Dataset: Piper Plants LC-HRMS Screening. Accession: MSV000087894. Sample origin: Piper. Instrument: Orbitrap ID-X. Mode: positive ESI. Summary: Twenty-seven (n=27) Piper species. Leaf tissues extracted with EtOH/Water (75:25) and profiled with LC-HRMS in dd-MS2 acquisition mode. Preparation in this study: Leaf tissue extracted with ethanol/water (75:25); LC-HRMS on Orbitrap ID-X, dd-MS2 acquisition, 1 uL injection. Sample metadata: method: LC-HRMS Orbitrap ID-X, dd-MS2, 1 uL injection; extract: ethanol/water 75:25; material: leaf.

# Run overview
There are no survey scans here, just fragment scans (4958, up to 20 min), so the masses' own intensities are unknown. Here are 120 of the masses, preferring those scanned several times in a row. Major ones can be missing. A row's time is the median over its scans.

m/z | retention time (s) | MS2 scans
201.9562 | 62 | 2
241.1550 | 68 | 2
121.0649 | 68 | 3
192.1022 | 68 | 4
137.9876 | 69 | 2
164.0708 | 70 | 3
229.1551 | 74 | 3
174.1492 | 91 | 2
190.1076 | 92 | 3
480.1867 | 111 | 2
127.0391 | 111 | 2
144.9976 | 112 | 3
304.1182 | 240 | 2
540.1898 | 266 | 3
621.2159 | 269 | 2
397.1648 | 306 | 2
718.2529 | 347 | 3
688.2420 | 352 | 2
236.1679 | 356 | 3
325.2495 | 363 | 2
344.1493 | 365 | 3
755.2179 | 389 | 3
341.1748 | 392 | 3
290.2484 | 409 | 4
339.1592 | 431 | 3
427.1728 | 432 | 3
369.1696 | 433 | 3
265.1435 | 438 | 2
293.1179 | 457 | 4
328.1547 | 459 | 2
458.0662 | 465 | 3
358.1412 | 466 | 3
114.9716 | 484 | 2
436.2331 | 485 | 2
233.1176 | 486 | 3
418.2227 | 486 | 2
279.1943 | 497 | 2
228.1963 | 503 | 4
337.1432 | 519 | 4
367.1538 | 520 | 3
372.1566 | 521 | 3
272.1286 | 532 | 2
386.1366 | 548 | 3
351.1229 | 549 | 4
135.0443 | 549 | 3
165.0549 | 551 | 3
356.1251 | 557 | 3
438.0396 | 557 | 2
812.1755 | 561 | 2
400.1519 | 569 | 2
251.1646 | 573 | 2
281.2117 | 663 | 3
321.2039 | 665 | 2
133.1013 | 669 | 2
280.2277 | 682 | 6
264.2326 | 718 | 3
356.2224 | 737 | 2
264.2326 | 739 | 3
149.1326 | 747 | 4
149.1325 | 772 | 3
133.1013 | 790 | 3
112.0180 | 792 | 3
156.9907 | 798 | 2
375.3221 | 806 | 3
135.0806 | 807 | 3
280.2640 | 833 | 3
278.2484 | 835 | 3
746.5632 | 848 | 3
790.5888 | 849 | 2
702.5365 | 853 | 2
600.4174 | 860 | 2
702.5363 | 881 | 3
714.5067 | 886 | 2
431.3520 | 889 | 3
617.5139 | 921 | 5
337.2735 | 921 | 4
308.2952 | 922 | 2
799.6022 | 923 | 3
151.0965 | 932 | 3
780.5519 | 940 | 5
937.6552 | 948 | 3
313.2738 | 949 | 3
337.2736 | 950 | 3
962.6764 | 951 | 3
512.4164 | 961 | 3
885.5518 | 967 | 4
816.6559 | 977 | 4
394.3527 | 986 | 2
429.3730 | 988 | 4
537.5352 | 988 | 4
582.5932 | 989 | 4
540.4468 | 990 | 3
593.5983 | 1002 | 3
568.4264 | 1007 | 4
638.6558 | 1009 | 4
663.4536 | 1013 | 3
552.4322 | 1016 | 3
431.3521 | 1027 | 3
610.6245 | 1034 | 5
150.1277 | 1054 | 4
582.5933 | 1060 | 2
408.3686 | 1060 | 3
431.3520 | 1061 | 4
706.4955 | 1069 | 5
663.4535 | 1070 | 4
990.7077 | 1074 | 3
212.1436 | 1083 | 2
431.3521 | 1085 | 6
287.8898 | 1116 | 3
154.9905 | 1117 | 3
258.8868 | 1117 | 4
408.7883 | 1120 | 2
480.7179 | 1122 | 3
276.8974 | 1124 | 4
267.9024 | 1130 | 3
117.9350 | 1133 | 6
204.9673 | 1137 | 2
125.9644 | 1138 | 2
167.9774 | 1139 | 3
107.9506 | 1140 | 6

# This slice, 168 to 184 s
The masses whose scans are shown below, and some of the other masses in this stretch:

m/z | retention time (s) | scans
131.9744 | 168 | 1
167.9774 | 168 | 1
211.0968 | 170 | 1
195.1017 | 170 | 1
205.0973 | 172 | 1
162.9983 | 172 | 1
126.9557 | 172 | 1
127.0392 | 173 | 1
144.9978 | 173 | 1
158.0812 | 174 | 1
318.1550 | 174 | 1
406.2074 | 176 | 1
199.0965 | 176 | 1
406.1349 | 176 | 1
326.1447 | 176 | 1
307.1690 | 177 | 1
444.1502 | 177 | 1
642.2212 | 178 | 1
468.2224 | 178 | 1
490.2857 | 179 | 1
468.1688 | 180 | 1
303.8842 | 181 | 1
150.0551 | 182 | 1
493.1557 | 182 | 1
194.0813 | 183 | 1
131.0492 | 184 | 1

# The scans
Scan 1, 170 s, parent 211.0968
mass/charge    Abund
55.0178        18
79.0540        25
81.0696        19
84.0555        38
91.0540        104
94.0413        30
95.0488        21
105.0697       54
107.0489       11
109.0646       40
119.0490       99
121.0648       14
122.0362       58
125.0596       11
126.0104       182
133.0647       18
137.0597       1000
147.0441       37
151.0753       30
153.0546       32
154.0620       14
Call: Composition C11H15O4+; not identified further. (p = 1.00). Class: Phenols.
Peak formulas, by exact mass:
  91.0540: C7H7+
  105.0697: C8H9+
  119.0490: C8H7O+ (loss of C3H8O3)
  137.0597: C8H9O2+ (loss of C3H6O2)

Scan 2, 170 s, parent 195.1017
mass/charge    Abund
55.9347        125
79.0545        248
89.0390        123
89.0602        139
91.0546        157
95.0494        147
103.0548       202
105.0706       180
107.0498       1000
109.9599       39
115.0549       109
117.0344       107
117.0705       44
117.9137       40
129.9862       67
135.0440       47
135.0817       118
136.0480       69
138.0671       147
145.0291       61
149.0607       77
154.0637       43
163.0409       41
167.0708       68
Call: Likely formula C11H14O3 ([M+H]+, ion C11H15O3+). (p = 0.96).
Peak formulas, by exact mass:
  79.0545: C6H7+
  89.0390: C7H5+
  91.0546: C7H7+
  95.0494: C6H7O+
  103.0548: C8H7+ (loss of C3H8O3)
  105.0706: C8H9+ (loss of C3H6O3)
  107.0498: C7H7O+ (loss of C4H8O2)
  115.0549: C9H7+
  117.0344: C8H5O+
  117.0705: C9H9+ (loss of C2H6O3)
  135.0440: C8H7O2+ (loss of C3H8O)
  138.0671: C8H10O2+•
  167.0708: C9H11O3+ (loss of C2H4)

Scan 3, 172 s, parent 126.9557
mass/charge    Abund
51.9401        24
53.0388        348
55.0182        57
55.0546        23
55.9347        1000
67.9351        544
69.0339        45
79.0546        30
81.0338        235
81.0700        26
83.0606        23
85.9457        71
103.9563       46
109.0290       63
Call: No confident formula. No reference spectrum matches.

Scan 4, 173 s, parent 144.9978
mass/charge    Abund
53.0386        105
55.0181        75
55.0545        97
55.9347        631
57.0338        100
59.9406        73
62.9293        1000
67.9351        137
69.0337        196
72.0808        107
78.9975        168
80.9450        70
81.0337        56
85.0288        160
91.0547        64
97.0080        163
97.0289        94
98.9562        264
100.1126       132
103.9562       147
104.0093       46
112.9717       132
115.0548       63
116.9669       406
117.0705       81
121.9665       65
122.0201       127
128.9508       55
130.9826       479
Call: Likely inorganic or metal-containing ion. (p = 0.80)

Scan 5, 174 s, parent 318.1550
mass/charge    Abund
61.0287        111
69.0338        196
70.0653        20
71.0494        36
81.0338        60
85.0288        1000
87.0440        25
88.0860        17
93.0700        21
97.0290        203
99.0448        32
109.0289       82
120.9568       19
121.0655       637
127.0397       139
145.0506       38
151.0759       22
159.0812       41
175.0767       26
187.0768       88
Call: Neutral formula C14H20O7 ([M+NH4]+); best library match Salidroside, SMILES OCC1OC(OCCc2ccc(O)cc2)C(O)C(O)C1O. Could also be 2-[4-(2-hydroxyethyl)phenoxy]-6-(hydroxymethyl)oxane-3,4,5-triol (OCCc1ccc(OC2OC(CO)C(O)C(O)C2O)cc1).
Peak formulas, by exact mass:
  61.0287: C2H5O2+
  69.0338: C4H5O+
  71.0494: C4H7O+
  81.0338: C5H5O+
  85.0288: C4H5O2+
  87.0440: C4H7O2+
  93.0700: C7H9+
  97.0290: C5H5O2+
  99.0448: C5H7O2+
  109.0289: C6H5O2+
  121.0655: C8H9O+
  127.0397: C6H7O3+
  151.0759: C9H11O2+
  159.0812: C11H11O+

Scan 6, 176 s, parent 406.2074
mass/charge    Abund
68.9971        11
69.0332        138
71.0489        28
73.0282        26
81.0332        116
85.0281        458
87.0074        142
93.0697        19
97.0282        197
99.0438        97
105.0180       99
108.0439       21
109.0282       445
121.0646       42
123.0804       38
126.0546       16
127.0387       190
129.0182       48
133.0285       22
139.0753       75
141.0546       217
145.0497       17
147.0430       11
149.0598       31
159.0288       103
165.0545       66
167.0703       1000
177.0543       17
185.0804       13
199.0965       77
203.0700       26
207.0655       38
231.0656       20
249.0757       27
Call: Likely formula C18H28O9 ([M+NH4]+, ion C18H32NO9+). (p = 0.90).
Peak formulas, by exact mass:
  69.0332: C4H5O+
  81.0332: C5H5O+
  85.0281: C4H5O2+
  87.0074: C3H3O3+
  97.0282: C5H5O2+
  99.0438: C5H7O2+
  105.0180: C3H5O4+
  109.0282: C6H5O2+
  121.0646: C8H9O+
  127.0387: C6H7O3+
  129.0182: C5H5O4+
  139.0753: C8H11O2+
  141.0546: C7H9O3+
  159.0288: C6H7O5+
  165.0545: C9H9O3+
  167.0703: C9H11O3+
  199.0965: C10H15O4+

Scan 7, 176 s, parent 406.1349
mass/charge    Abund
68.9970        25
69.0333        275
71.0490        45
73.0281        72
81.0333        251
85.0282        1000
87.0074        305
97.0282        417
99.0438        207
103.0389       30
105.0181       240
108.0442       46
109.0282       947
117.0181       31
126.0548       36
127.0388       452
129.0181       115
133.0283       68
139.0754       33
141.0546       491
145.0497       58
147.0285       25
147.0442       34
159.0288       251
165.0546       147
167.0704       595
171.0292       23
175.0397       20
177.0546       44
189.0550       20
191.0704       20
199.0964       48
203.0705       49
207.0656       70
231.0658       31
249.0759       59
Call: Likely formula C16H20O11 ([M+NH4]+, ion C16H24NO11+). (p = 0.95). Class: Organooxygen compounds.
Candidates for C16H20O11 [M+NH4]+, with the chance of each:
  0.13 COc1cc(OC2OC(COC(=O)CC(=O)O)C(O)C(O)C2O)ccc1O (in silico)
  0.87 none of these
Peak formulas, by exact mass:
  69.0333: C4H5O+
  71.0490: C4H7O+
  73.0281: C3H5O2+
  81.0333: C5H5O+
  85.0282: C4H5O2+
  87.0074: C3H3O3+
  97.0282: C5H5O2+
  99.0438: C5H7O2+
  105.0181: C3H5O4+
  109.0282: C6H5O2+
  127.0388: C6H7O3+
  129.0181: C5H5O4+
  133.0283: C8H5O2+
  141.0546: C7H9O3+
  145.0497: C6H9O4+
  159.0288: C6H7O5+
  165.0546: C9H9O3+
  167.0704: C9H11O3+
  177.0546: C10H9O3+
  199.0964: C10H15O4+
  203.0705: C12H11O3+
  207.0656: C11H11O4+
  249.0759: C13H13O5+

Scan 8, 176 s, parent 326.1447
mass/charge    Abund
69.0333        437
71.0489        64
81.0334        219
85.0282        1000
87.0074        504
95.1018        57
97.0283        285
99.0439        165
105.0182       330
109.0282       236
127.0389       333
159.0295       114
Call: Composition C12H24NO9+; not identified further. (p = 1.00). Class: Organooxygen compounds.
Peak formulas, by exact mass:
  69.0333: C4H5O+
  71.0489: C4H7O+
  81.0334: C5H5O+
  85.0282: C4H5O2+
  87.0074: C3H3O3+
  97.0283: C5H5O2+
  99.0439: C5H7O2+
  105.0182: C3H5O4+
  109.0282: C6H5O2+
  127.0389: C6H7O3+
  159.0295: C6H7O5+

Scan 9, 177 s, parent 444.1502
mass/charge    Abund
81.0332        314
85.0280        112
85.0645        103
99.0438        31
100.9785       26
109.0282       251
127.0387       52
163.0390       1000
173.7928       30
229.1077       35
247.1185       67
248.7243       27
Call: Likely formula C19H22O11 ([M+NH4]+, ion C19H26NO11+). (p = 0.72).
Peak formulas, by exact mass:
  81.0332: C5H5O+
  85.0280: C4H5O2+
  85.0645: C5H9O+
  109.0282: C6H5O2+
  127.0387: C6H7O3+
  163.0390: C9H7O3+

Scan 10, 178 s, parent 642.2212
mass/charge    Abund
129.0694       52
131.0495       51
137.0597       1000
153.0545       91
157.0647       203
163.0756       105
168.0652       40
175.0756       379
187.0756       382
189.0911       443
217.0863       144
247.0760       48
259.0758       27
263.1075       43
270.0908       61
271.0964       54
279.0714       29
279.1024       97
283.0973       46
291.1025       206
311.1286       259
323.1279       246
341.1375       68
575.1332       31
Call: By mass alone: 153.0545 C8H9O3+, 137.0597 C8H9O2+, 129.0694 C10H9+. No confident formula. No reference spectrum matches.

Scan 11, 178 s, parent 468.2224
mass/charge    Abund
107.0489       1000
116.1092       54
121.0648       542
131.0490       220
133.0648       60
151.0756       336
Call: By mass alone: 151.0756 C9H11O2+, 121.0648 C8H9O+, 107.0489 C7H7O+. Ranked ion formulas (unconfirmed): C23H34NO9+, score 0.43. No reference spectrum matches.

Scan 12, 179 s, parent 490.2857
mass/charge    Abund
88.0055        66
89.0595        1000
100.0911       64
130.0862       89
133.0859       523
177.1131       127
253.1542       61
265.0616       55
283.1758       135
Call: By mass alone: 133.0859 C6H13O3+, 130.0862 C6H12NO2+, 89.0595 C4H9O2+. No confident formula. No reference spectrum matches.

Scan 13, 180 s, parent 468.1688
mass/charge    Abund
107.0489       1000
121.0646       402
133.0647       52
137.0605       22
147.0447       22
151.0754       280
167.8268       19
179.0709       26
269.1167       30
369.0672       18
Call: By mass alone: 151.0754 C9H11O2+, 121.0646 C8H9O+, 107.0489 C7H7O+. Ranked ion formulas (unconfirmed): C25H27ClN3O4+, score 0.42. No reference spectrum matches.

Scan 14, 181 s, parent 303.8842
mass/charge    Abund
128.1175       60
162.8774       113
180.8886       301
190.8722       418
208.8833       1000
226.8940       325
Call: Likely inorganic or metal-containing ion. (p = 0.80)

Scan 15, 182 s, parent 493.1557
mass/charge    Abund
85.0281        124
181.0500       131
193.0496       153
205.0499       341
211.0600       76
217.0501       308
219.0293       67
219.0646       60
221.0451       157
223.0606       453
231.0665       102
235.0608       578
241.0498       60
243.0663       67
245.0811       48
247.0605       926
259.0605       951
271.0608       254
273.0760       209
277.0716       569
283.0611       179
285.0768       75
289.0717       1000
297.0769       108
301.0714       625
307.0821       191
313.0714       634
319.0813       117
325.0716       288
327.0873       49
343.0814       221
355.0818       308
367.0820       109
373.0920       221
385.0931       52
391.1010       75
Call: Likely formula C20H28O14 ([M+H]+, ion C20H29O14+). (p = 0.97). Class: Organooxygen compounds.
Candidates for C20H28O14 [M+H]+, with the chance of each:
  0.49 CC(=O)c1c(O)c(C2OC(CO)C(O)C(O)C2O)c(O)c(C2OC(CO)C(O)C(O)C2O)c1O
  0.51 none of these
Peak formulas, by exact mass:
  85.0281: C4H5O2+
  181.0500: C9H9O4+
  193.0496: C10H9O4+
  205.0499: C11H9O4+
  211.0600: C10H11O5+
  217.0501: C12H9O4+
  219.0293: C11H7O5+
  219.0646: C12H11O4+
  221.0451: C11H9O5+
  223.0606: C11H11O5+
  235.0608: C12H11O5+
  241.0498: C14H9O4+
  245.0811: C14H13O4+
  247.0605: C13H11O5+
  259.0605: C14H11O5+
  271.0608: C15H11O5+
  313.0714: C17H13O6+
  343.0814: C18H15O7+
  373.0920: C19H17O8+
  391.1010: C19H19O9+

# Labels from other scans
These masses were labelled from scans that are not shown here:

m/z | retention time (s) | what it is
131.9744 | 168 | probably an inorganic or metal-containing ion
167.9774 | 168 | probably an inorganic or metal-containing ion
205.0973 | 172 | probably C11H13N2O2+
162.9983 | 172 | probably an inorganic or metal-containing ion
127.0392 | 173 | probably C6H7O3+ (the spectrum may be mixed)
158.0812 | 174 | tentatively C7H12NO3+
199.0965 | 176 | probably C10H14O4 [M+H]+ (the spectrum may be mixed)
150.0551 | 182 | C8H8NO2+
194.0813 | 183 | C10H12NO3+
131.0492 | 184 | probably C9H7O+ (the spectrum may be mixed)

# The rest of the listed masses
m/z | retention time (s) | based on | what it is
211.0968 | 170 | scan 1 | C11H15O4+
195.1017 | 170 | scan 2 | probably C11H14O3 [M+H]+
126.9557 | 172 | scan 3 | unknown
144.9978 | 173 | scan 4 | probably an inorganic or metal-containing ion
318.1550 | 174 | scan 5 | putatively Salidroside or an isomer, C14H20O7 [M+NH4]+
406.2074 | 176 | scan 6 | probably C18H28O9 [M+NH4]+
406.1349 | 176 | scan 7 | probably C16H20O11 [M+NH4]+
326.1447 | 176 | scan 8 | C12H24NO9+
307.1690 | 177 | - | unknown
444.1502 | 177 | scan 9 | probably C19H22O11 [M+NH4]+
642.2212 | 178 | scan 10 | unknown
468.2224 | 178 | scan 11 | unknown
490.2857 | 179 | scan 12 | unknown
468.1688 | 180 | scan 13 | unknown
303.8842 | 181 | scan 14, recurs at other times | probably an inorganic or metal-containing ion (perhaps background, or a peak's tail)
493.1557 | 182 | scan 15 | probably C20H28O14 [M+H]+